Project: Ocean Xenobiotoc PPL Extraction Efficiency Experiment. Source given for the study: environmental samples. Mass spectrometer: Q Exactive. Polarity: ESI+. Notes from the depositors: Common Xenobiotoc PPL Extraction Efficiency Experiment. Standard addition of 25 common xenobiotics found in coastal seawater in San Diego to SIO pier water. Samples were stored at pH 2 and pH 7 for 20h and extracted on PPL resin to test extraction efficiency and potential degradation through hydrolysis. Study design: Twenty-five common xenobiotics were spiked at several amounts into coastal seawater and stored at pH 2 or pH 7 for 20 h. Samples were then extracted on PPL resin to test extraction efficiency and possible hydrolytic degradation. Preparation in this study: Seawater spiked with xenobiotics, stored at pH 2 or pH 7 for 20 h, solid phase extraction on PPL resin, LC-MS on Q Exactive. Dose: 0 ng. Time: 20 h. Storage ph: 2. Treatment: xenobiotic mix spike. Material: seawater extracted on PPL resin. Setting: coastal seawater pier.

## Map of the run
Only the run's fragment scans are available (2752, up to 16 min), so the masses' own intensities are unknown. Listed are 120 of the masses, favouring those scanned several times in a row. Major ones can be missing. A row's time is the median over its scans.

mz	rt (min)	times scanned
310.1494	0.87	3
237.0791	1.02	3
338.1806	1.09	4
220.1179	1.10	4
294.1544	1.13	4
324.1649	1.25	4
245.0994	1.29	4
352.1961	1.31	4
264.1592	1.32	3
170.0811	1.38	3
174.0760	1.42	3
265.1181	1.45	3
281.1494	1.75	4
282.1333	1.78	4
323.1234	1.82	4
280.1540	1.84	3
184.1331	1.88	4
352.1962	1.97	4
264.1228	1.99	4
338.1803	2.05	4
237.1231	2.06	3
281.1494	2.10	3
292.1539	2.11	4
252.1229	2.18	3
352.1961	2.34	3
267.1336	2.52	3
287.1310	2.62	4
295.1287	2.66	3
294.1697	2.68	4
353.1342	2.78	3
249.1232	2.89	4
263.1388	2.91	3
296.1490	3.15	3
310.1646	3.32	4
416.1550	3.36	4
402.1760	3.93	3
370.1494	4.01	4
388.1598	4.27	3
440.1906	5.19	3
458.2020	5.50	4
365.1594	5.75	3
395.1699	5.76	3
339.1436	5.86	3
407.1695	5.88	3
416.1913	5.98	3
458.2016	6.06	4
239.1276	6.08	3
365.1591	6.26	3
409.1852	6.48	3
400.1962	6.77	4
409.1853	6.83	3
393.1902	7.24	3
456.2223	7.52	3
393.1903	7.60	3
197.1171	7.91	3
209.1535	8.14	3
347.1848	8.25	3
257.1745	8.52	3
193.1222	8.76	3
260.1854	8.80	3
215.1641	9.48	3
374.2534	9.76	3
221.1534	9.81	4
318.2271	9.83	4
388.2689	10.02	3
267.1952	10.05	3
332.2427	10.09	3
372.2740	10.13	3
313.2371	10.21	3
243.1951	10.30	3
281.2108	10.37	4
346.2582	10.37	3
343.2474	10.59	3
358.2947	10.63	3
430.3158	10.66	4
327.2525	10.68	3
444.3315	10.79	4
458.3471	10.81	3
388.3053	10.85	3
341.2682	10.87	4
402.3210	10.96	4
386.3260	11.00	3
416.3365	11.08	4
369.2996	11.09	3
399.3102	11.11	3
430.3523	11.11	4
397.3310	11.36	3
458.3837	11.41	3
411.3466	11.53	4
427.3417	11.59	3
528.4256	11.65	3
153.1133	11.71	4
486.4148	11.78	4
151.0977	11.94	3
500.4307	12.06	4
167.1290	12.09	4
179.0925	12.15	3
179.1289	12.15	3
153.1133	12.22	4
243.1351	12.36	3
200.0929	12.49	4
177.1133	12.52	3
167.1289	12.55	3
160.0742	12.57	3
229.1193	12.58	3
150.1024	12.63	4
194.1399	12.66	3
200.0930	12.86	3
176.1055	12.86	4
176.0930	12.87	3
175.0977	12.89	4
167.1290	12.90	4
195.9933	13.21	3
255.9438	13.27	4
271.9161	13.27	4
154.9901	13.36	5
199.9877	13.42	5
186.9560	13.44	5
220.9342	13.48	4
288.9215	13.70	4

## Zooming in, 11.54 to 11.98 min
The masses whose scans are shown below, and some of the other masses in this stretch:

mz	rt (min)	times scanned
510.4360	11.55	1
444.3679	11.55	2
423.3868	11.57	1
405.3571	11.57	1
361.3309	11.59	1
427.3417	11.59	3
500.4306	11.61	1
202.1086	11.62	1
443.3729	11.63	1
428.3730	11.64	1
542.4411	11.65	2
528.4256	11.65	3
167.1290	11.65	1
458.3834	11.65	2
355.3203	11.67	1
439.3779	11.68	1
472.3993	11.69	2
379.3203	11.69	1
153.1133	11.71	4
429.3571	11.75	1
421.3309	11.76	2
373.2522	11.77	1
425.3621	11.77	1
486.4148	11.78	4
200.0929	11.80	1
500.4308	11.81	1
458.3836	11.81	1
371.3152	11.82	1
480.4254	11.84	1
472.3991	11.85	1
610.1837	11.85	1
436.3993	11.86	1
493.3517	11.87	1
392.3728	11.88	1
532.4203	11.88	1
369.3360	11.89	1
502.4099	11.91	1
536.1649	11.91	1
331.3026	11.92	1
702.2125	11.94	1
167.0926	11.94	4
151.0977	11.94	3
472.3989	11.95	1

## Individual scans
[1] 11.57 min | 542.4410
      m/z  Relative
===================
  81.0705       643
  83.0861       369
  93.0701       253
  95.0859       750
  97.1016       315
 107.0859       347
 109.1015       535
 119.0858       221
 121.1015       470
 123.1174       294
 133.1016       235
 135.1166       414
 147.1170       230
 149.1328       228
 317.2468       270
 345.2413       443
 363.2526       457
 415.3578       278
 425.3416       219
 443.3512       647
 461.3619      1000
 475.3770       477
Ion C31H60NO6+, likely [M+NH4]+ of C31H56O6; structure open.
Peak formulas, by exact mass:
  m/z 81.0705 C6H9+
  m/z 83.0861 C6H11+
  m/z 93.0701 C7H9+
  m/z 95.0859 C7H11+
  m/z 97.1016 C7H13+
  m/z 107.0859 C8H11+
  m/z 109.1015 C8H13+
  m/z 119.0858 C9H11+
  m/z 121.1015 C9H13+
  m/z 123.1174 C9H15+
  m/z 135.1166 C10H15+
  m/z 147.1170 C11H15+
  m/z 149.1328 C11H17+
  m/z 415.3578 C28H47O2+
  m/z 425.3416 C29H45O2+

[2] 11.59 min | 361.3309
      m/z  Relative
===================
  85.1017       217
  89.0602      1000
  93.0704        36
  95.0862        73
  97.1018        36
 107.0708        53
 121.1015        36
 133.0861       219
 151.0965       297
[M+H]+ of C21H44O4; probably 2-[2-(2-pentadecoxyethoxy)ethoxy]ethanol, CCCCCCCCCCCCCCCOCCOCCOCCO or a near isomer. Likely class: Organooxygen compounds.
Peak formulas, by exact mass:
  m/z 85.1017 C6H13+
  m/z 95.0862 C7H11+
  m/z 107.0708 C4H11O3+
  m/z 151.0965 C6H15O4+

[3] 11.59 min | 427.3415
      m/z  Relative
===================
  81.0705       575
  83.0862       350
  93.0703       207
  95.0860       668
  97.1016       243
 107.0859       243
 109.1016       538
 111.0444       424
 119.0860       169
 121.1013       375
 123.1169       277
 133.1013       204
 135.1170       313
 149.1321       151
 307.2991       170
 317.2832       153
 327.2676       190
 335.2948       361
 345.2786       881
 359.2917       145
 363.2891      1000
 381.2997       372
Ion C25H47O5+, likely [M+H]+ of C25H46O5; structure open.
Peak formulas, by exact mass:
  m/z 81.0705 C6H9+
  m/z 83.0862 C6H11+
  m/z 93.0703 C7H9+
  m/z 95.0860 C7H11+
  m/z 97.1016 C7H13+
  m/z 107.0859 C8H11+
  m/z 109.1016 C8H13+
  m/z 111.0444 C6H7O2+
  m/z 119.0860 C9H11+
  m/z 121.1013 C9H13+
  m/z 123.1169 C9H15+
  m/z 135.1170 C10H15+
  m/z 149.1321 C11H17+
  m/z 335.2948 C22H39O2+ (C3H8O3 lost)

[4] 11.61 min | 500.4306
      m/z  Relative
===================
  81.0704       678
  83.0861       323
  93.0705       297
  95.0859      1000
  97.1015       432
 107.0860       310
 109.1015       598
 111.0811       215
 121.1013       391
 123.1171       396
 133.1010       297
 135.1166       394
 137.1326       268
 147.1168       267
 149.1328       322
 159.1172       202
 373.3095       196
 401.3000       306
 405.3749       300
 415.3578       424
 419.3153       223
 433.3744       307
Ion C29H58NO5+, likely [M+NH4]+ of C29H54O5; structure open.
Peak formulas, by exact mass:
  m/z 81.0704 C6H9+
  m/z 83.0861 C6H11+
  m/z 93.0705 C7H9+
  m/z 95.0859 C7H11+
  m/z 97.1015 C7H13+
  m/z 107.0860 C8H11+
  m/z 109.1015 C8H13+
  m/z 111.0811 C7H11O+
  m/z 121.1013 C9H13+
  m/z 123.1171 C9H15+
  m/z 135.1166 C10H15+
  m/z 137.1326 C10H17+
  m/z 147.1168 C11H15+
  m/z 149.1328 C11H17+
  m/z 159.1172 C12H15+
  m/z 405.3749 C27H49O2+
  m/z 415.3578 C28H47O2+

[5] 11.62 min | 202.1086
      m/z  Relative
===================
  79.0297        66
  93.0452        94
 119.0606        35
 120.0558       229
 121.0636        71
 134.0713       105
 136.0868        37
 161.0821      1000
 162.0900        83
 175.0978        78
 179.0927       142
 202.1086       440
The ion is C10H12N5+.
Peak formulas, by exact mass:
  m/z 79.0297 C4H3N2+
  m/z 93.0452 C5H5N2+
  m/z 120.0558 C6H6N3+ (C4H6N2 lost)
  m/z 134.0713 C7H8N3+ (C3H4N2 lost)
  m/z 161.0821 C8H9N4+ (C2H3N lost)
  m/z 175.0978 C9H11N4+ (HCN lost)
  m/z 202.1086 precursor

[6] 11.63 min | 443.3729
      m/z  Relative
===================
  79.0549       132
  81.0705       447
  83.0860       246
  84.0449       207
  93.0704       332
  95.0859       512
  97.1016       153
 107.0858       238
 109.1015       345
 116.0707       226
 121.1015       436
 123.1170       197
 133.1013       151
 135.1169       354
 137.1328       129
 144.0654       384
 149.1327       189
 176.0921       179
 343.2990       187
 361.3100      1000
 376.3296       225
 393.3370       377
Ion C26H51O5+, likely [M+H]+ of C26H50O5; structure open.
Peak formulas, by exact mass:
  m/z 79.0549 C6H7+
  m/z 81.0705 C6H9+
  m/z 83.0860 C6H11+
  m/z 93.0704 C7H9+
  m/z 95.0859 C7H11+
  m/z 97.1016 C7H13+
  m/z 107.0858 C8H11+
  m/z 109.1015 C8H13+
  m/z 121.1015 C9H13+
  m/z 123.1170 C9H15+
  m/z 135.1169 C10H15+
  m/z 137.1328 C10H17+
  m/z 149.1327 C11H17+
  m/z 393.3370 C25H45O3+

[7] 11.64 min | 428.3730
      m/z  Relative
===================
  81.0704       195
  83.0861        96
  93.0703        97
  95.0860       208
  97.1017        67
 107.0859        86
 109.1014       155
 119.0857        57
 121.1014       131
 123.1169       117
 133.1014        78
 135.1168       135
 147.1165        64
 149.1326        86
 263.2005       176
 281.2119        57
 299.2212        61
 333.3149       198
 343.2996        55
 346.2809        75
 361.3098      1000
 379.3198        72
Ion C25H50NO4+, likely [M+NH4]+ of C25H46O4; structure open.

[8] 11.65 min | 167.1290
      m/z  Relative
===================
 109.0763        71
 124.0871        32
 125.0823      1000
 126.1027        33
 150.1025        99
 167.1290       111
Ion C8H15N4+, likely [M+H]+ of C8H14N4; structure open.
Peak formulas, by exact mass:
  m/z 109.0763 C6H9N2+ (C2H6N2 lost)
  m/z 125.0823 C5H9N4+ (C3H6 lost)
  m/z 150.1025 C8H12N3+ (NH3 lost)
  m/z 167.1290 precursor

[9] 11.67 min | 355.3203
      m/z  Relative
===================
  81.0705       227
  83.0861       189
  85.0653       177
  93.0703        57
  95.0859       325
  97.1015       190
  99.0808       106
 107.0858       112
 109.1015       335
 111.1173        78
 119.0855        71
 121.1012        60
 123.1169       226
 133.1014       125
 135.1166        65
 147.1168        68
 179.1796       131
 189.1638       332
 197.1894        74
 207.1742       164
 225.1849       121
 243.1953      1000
Ion C22H43O3+, likely [M+H]+ of C22H42O3; structure open.
Peak formulas, by exact mass:
  m/z 81.0705 C6H9+
  m/z 83.0861 C6H11+
  m/z 85.0653 C5H9O+
  m/z 93.0703 C7H9+
  m/z 95.0859 C7H11+
  m/z 97.1015 C7H13+
  m/z 99.0808 C6H11O+
  m/z 107.0858 C8H11+
  m/z 109.1015 C8H13+
  m/z 111.1173 C8H15+
  m/z 119.0855 C9H11+
  m/z 121.1012 C9H13+
  m/z 123.1169 C9H15+
  m/z 135.1166 C10H15+
  m/z 147.1168 C11H15+
  m/z 179.1796 C13H23+
  m/z 189.1638 C14H21+
  m/z 225.1849 C14H25O2+
  m/z 243.1953 C14H27O3+

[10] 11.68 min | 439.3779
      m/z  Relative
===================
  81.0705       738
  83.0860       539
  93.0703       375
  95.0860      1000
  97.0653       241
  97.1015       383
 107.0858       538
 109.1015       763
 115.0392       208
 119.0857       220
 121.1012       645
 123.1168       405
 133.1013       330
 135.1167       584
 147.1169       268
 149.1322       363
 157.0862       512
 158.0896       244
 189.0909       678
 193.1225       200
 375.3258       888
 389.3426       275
Ion C27H51O4+, likely [M+H]+ of C27H50O4; structure open. Likely class: Fatty Acyls.
Peak formulas, by exact mass:
  m/z 81.0705 C6H9+
  m/z 83.0860 C6H11+
  m/z 93.0703 C7H9+
  m/z 95.0860 C7H11+
  m/z 97.0653 C6H9O+
  m/z 97.1015 C7H13+
  m/z 107.0858 C8H11+
  m/z 109.1015 C8H13+
  m/z 115.0392 C5H7O3+
  m/z 119.0857 C9H11+
  m/z 121.1012 C9H13+
  m/z 123.1168 C9H15+
  m/z 135.1167 C10H15+
  m/z 147.1169 C11H15+
  m/z 149.1322 C11H17+
  m/z 157.0862 C8H13O3+
  m/z 193.1225 C12H17O2+
  m/z 375.3258 C25H43O2+
  m/z 389.3426 C26H45O2+

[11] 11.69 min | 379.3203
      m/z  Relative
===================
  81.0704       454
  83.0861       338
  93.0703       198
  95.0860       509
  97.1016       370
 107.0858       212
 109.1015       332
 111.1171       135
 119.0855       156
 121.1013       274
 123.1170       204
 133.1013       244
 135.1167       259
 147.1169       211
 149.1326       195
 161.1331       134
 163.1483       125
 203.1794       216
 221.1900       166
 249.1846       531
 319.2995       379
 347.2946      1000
A weak lead: FA 23:3;O methyl ester, C24H42O3, [M+H]+.
Peak formulas, by exact mass:
  m/z 81.0704 C6H9+
  m/z 83.0861 C6H11+
  m/z 93.0703 C7H9+
  m/z 95.0860 C7H11+
  m/z 97.1016 C7H13+
  m/z 107.0858 C8H11+
  m/z 109.1015 C8H13+
  m/z 111.1171 C8H15+
  m/z 119.0855 C9H11+
  m/z 121.1013 C9H13+
  m/z 123.1170 C9H15+
  m/z 135.1167 C10H15+
  m/z 147.1169 C11H15+
  m/z 149.1326 C11H17+
  m/z 161.1331 C12H17+
  m/z 163.1483 C12H19+
  m/z 203.1794 C15H23+
  m/z 221.1900 C15H25O+
  m/z 319.2995 C22H39O+ (C2H4O2 lost)
  m/z 347.2946 C23H39O2+ (CH4O lost)

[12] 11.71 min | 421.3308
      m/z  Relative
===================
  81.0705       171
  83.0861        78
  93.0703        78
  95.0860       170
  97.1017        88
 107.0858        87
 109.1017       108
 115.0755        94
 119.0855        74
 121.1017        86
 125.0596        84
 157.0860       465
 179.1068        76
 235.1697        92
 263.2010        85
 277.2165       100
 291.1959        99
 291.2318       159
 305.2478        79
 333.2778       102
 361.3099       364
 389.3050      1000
The ion is C26H45O4+.
Peak formulas, by exact mass:
  m/z 81.0705 C6H9+
  m/z 83.0861 C6H11+
  m/z 93.0703 C7H9+
  m/z 95.0860 C7H11+
  m/z 97.1017 C7H13+
  m/z 107.0858 C8H11+
  m/z 109.1017 C8H13+
  m/z 115.0755 C6H11O2+
  m/z 119.0855 C9H11+
  m/z 121.1017 C9H13+
  m/z 125.0596 C7H9O2+
  m/z 157.0860 C8H13O3+
  m/z 179.1068 C11H15O2+
  m/z 235.1697 C15H23O2+
  m/z 263.2010 C17H27O2+
  m/z 277.2165 C18H29O2+
  m/z 291.1959 C18H27O3+
  m/z 291.2318 C19H31O2+
  m/z 305.2478 C20H33O2+
  m/z 389.3050 C25H41O3+ (CH4O lost)

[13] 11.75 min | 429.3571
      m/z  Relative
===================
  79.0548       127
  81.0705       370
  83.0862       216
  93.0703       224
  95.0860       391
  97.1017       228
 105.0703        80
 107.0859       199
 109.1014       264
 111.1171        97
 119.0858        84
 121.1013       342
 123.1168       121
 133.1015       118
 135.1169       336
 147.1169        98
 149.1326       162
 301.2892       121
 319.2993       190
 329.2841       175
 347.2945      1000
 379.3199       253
Ion C25H49O5+, likely [M+H]+ of C25H48O5; structure open. Likely class: Fatty Acyls.
Peak formulas, by exact mass:
  m/z 79.0548 C6H7+
  m/z 81.0705 C6H9+
  m/z 83.0862 C6H11+
  m/z 93.0703 C7H9+
  m/z 95.0860 C7H11+
  m/z 97.1017 C7H13+
  m/z 105.0703 C8H9+
  m/z 107.0859 C8H11+
  m/z 109.1014 C8H13+
  m/z 111.1171 C8H15+
  m/z 119.0858 C9H11+
  m/z 121.1013 C9H13+
  m/z 123.1168 C9H15+
  m/z 135.1169 C10H15+
  m/z 147.1169 C11H15+
  m/z 149.1326 C11H17+
  m/z 301.2892 C22H37+
  m/z 329.2841 C23H37O+
  m/z 347.2945 C23H39O2+

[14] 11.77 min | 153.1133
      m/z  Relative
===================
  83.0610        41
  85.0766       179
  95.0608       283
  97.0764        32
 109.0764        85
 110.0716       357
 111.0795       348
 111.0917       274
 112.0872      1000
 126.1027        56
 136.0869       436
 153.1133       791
The ion is C7H13N4+.
Peak formulas, by exact mass:
  m/z 83.0610 C4H7N2+ (C3H6N2 lost)
  m/z 85.0766 C4H9N2+ (C3H4N2 lost)
  m/z 95.0608 C5H7N2+ (C2H6N2 lost)
  m/z 109.0764 C6H9N2+ (CH4N2 lost)
  m/z 110.0716 C5H8N3+ (C2H5N lost)
  m/z 111.0917 C6H11N2+ (CH2N2 lost)
  m/z 112.0872 C5H10N3+ (C2H3N lost)
  m/z 126.1027 C6H12N3+ (HCN lost)
  m/z 136.0869 C7H10N3+ (NH3 lost)
  m/z 153.1133 precursor

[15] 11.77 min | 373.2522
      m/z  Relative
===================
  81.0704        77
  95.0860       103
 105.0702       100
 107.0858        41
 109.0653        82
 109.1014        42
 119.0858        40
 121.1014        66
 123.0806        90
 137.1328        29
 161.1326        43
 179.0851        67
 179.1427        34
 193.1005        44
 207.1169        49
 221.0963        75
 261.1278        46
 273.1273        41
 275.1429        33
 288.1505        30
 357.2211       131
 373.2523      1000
Low-mass fragments fit 161.1326 C12H17+, 137.1328 C10H17+, 123.0806 C8H11O+, 121.1014 C9H13+, 119.0858 C9H11+, 109.1014 C8H13+, 109.0653 C7H9O+, 107.0858 C8H11+, 105.0702 C8H9+, 95.0860 C7H11+, 81.0704 C6H9+. Formula: undetermined. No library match.

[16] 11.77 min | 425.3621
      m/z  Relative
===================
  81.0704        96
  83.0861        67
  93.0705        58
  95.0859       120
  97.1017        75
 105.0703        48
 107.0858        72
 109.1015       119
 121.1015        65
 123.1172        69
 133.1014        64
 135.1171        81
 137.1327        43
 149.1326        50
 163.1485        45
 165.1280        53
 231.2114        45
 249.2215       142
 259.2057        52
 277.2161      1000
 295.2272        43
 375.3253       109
Ion C26H49O4+, likely [M+H]+ of C26H48O4; structure open. Much of the strong signal is not assigned to this ion.

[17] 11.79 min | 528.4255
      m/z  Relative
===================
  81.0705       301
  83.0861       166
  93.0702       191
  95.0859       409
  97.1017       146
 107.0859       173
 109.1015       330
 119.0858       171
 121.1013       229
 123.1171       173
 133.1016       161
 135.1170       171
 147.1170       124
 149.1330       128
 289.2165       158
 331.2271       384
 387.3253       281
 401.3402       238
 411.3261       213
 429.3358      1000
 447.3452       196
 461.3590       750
Ion C30H58NO6+, likely [M+NH4]+ of C30H54O6; structure open.
Peak formulas, by exact mass:
  m/z 81.0705 C6H9+
  m/z 83.0861 C6H11+
  m/z 93.0702 C7H9+
  m/z 95.0859 C7H11+
  m/z 97.1017 C7H13+
  m/z 107.0859 C8H11+
  m/z 109.1015 C8H13+
  m/z 119.0858 C9H11+
  m/z 121.1013 C9H13+
  m/z 123.1171 C9H15+
  m/z 135.1170 C10H15+
  m/z 147.1170 C11H15+
  m/z 149.1330 C11H17+
  m/z 289.2165 C19H29O2+
  m/z 411.3261 C28H43O2+

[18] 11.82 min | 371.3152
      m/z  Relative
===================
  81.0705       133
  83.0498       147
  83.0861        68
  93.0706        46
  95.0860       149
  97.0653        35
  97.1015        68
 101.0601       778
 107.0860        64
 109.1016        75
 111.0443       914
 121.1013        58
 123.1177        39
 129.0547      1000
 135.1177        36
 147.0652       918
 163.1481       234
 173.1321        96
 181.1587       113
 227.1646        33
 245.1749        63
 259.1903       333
C22H42O4, [M+H]+: Di(2-ethylhexyl) adipate or an isomer (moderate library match). CCCCC(CC)COC(=O)CCCCC(=O)OCC(CC)CCCC. Class: Lipids and lipid-like molecules / Fatty Acyls.
Peak formulas, by exact mass:
  m/z 83.0498 C5H7O+
  m/z 101.0601 C5H9O2+
  m/z 111.0443 C6H7O2+
  m/z 129.0547 C6H9O3+
  m/z 147.0652 C6H11O4+
  m/z 259.1903 C14H27O4+

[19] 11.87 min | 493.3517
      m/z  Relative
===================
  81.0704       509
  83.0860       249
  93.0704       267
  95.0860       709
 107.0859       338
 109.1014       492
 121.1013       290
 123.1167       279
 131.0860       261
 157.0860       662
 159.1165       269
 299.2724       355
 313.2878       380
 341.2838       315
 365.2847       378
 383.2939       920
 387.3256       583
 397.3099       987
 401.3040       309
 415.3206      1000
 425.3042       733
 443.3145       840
Ion C29H49O6+, likely [M+H]+ of C29H48O6; structure open.
Peak formulas, by exact mass:
  m/z 81.0704 C6H9+
  m/z 83.0860 C6H11+
  m/z 93.0704 C7H9+
  m/z 95.0860 C7H11+
  m/z 107.0859 C8H11+
  m/z 109.1014 C8H13+
  m/z 121.1013 C9H13+
  m/z 123.1167 C9H15+
  m/z 131.0860 C10H11+
  m/z 157.0860 C8H13O3+
  m/z 159.1165 C12H15+
  m/z 365.2847 C26H37O+
  m/z 415.3206 C27H43O3+ (C2H6O3 lost)

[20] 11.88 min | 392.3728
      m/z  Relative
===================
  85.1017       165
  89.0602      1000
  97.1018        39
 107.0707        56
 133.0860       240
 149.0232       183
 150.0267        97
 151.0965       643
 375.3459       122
[M+NH4]+ of C22H46O4; probably 2-[2-(2-hexadecoxyethoxy)ethoxy]ethanol, CCCCCCCCCCCCCCCCOCCOCCOCCO or a near isomer. Likely class: Organooxygen compounds.
Peak formulas, by exact mass:
  m/z 85.1017 C6H13+
  m/z 107.0707 C4H11O3+
  m/z 151.0965 C6H15O4+

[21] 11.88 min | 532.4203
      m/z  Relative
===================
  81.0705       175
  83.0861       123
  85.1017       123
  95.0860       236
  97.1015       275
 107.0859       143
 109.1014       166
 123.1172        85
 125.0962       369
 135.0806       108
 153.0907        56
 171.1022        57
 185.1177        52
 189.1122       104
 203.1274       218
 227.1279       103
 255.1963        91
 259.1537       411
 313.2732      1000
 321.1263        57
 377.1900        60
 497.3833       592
The ion is C29H58NO7+. Likely class: Glycerolipids.
Peak formulas, by exact mass:
  m/z 81.0705 C6H9+
  m/z 83.0861 C6H11+
  m/z 85.1017 C6H13+
  m/z 95.0860 C7H11+
  m/z 97.1015 C7H13+
  m/z 107.0859 C8H11+
  m/z 109.1014 C8H13+
  m/z 123.1172 C9H15+
  m/z 125.0962 C8H13O+
  m/z 135.0806 C9H11O+
  m/z 153.0907 C9H13O2+
  m/z 171.1022 C9H15O3+
  m/z 185.1177 C10H17O3+
  m/z 189.1122 C9H17O4+
  m/z 203.1274 C10H19O4+
  m/z 227.1279 C12H19O4+
  m/z 255.1963 C15H27O3+
  m/z 259.1537 C13H23O5+

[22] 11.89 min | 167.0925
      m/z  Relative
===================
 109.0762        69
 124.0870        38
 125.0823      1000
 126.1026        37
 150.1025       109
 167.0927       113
Ion C7H11N4O+, likely [M+H]+ of C7H10N4O; structure open. Likely class: Organonitrogen compounds.
Peak formulas, by exact mass:
  m/z 109.0762 C6H9N2+ (CH2N2O lost)
  m/z 125.0823 C5H9N4+ (C2H2O lost)
  m/z 167.0927 precursor
Structure candidates for C7H10N4O [M+H]+, most likely first:
  CC(=O)Nc1nc(C)nc(C)n1 (in silico): 0.09
  CC(=O)Nc1nnc(C)c(C)n1 (in silico): 0.05
  N-(4-amino-2-methylpyrimidin-5-yl)acetamide, CC(=O)Nc1cnc(C)nc1N: 0.04
  something else: 0.82

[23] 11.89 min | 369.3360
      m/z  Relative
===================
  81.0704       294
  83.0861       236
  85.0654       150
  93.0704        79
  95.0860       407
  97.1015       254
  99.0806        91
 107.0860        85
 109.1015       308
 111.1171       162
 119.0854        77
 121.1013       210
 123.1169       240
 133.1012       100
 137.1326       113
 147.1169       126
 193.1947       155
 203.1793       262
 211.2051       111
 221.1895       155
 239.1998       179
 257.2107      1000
Ion C23H45O3+, likely [M+H]+ of C23H44O3; structure open.
Peak formulas, by exact mass:
  m/z 81.0704 C6H9+
  m/z 83.0861 C6H11+
  m/z 85.0654 C5H9O+
  m/z 93.0704 C7H9+
  m/z 95.0860 C7H11+
  m/z 97.1015 C7H13+
  m/z 99.0806 C6H11O+
  m/z 107.0860 C8H11+
  m/z 109.1015 C8H13+
  m/z 111.1171 C8H15+
  m/z 119.0854 C9H11+
  m/z 121.1013 C9H13+
  m/z 123.1169 C9H15+
  m/z 137.1326 C10H17+
  m/z 147.1169 C11H15+
  m/z 193.1947 C14H25+

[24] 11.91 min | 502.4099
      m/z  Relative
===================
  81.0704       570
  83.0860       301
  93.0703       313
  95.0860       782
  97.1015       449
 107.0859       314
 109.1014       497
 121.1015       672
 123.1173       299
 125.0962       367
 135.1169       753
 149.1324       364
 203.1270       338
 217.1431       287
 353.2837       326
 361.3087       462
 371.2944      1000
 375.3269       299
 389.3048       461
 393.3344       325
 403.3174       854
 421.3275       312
Ion C28H56NO6+, likely [M+NH4]+ of C28H52O6; structure open. Likely class: Fatty Acyls.
Peak formulas, by exact mass:
  m/z 81.0704 C6H9+
  m/z 83.0860 C6H11+
  m/z 93.0703 C7H9+
  m/z 95.0860 C7H11+
  m/z 97.1015 C7H13+
  m/z 107.0859 C8H11+
  m/z 109.1014 C8H13+
  m/z 121.1015 C9H13+
  m/z 123.1173 C9H15+
  m/z 125.0962 C8H13O+
  m/z 135.1169 C10H15+
  m/z 149.1324 C11H17+
  m/z 217.1431 C11H21O4+
  m/z 375.3269 C25H43O2+

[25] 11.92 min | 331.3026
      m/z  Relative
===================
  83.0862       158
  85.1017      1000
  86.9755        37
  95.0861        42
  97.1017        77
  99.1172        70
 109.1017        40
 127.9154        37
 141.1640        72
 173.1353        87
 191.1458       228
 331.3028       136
Ion C20H43OS+, likely [M+H]+ of C20H42OS; structure open.
Peak formulas, by exact mass:
  m/z 83.0862 C6H11+
  m/z 85.1017 C6H13+
  m/z 95.0861 C7H11+
  m/z 97.1017 C7H13+
  m/z 99.1172 C7H15+
  m/z 141.1640 C10H21+
  m/z 173.1353 C10H21S+
  m/z 331.3028 precursor
Structure candidates for C20H42OS [M+H]+, most likely first:
  1-decylsulfinyldecane, CCCCCCCCCCS(=O)CCCCCCCCCC: 0.08
  CC(C)CCCC(C)CCS(=O)CCC(C)CCCC(C)C (in silico): 0.05
  something else: 0.87

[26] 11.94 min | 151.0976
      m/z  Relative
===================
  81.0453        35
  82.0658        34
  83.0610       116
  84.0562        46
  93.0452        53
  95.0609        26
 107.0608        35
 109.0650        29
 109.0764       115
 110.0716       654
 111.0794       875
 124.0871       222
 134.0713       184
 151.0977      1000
The ion is C7H11N4+.
Peak formulas, by exact mass:
  m/z 81.0453 C4H5N2+ (C3H6N2 lost)
  m/z 83.0610 C4H7N2+ (C3H4N2 lost)
  m/z 84.0562 C3H6N3+ (C4H5N lost)
  m/z 93.0452 C5H5N2+ (C2H6N2 lost)
  m/z 109.0764 C6H9N2+ (CH2N2 lost)
  m/z 110.0716 C5H8N3+ (C2H3N lost)
  m/z 124.0871 C6H10N3+ (HCN lost)
  m/z 134.0713 C7H8N3+ (NH3 lost)
  m/z 151.0977 precursor

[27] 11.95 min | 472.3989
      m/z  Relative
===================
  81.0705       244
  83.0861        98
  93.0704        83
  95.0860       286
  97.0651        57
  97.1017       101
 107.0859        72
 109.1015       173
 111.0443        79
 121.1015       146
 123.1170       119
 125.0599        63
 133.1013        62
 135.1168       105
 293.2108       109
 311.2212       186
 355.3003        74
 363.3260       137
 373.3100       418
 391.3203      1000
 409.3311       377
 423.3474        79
Ion C27H54NO5+, likely [M+NH4]+ of C27H50O5; structure open.

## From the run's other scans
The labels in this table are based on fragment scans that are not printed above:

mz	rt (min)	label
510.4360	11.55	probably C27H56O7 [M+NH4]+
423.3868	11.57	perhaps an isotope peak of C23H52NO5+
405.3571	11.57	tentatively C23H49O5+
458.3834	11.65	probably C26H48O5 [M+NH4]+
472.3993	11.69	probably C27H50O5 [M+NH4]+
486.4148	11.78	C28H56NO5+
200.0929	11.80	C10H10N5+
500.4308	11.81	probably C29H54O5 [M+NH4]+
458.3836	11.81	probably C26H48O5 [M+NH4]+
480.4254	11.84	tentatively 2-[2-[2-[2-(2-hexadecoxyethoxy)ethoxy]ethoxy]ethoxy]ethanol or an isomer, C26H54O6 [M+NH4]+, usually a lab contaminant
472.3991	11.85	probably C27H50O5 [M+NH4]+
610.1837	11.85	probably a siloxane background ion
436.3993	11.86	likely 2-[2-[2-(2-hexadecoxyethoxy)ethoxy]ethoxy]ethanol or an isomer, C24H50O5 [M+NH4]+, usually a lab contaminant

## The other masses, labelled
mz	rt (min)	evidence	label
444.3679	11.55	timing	probably [M+NH4]+ of the molecule that gives 427.3417 (C25H46O5)
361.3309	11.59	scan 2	likely 2-[2-(2-pentadecoxyethoxy)ethoxy]ethanol or an isomer, C21H44O4 [M+H]+, usually a lab contaminant
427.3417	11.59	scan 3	probably C25H46O5 [M+H]+
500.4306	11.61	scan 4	probably C29H54O5 [M+NH4]+
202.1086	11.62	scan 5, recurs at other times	C10H12N5+ (perhaps background, or a peak's tail)
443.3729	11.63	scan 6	probably C26H50O5 [M+H]+
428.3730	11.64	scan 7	probably C25H46O4 [M+NH4]+
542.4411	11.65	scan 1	probably C31H56O6 [M+NH4]+
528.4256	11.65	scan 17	probably C30H54O6 [M+NH4]+
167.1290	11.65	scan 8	probably C8H14N4 [M+H]+
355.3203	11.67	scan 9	probably C22H42O3 [M+H]+
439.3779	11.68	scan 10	probably C27H50O4 [M+H]+
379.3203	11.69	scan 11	tentatively FA 23:3;O methyl ester, C24H42O3 [M+H]+
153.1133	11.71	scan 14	C7H13N4+
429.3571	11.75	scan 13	probably C25H48O5 [M+H]+
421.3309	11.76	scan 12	C26H45O4+
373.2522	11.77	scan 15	unassigned
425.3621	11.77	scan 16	probably C26H48O4 [M+H]+ (the spectrum may be mixed)
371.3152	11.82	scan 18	tentatively Di(2-ethylhexyl) adipate or an isomer, C22H42O4 [M+H]+, usually a lab contaminant
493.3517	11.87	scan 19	probably C29H48O6 [M+H]+
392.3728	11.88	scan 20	likely 2-[2-(2-hexadecoxyethoxy)ethoxy]ethanol or an isomer, C22H46O4 [M+NH4]+, usually a lab contaminant
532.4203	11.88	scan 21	C29H58NO7+
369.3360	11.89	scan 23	probably C23H44O3 [M+H]+
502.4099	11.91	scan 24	probably C28H52O6 [M+NH4]+
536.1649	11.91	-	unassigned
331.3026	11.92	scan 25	probably C20H42OS [M+H]+
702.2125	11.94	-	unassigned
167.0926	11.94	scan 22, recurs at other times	probably C7H10N4O [M+H]+ (perhaps background, or a peak's tail)
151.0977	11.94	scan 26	C7H11N4+
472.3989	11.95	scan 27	probably C27H50O5 [M+NH4]+

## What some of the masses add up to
- At 11.59 min, 2 masses probably come from one molecule, C25H46O5: 427.3417 [M+H]+ and 444.3679 [M+NH4]+.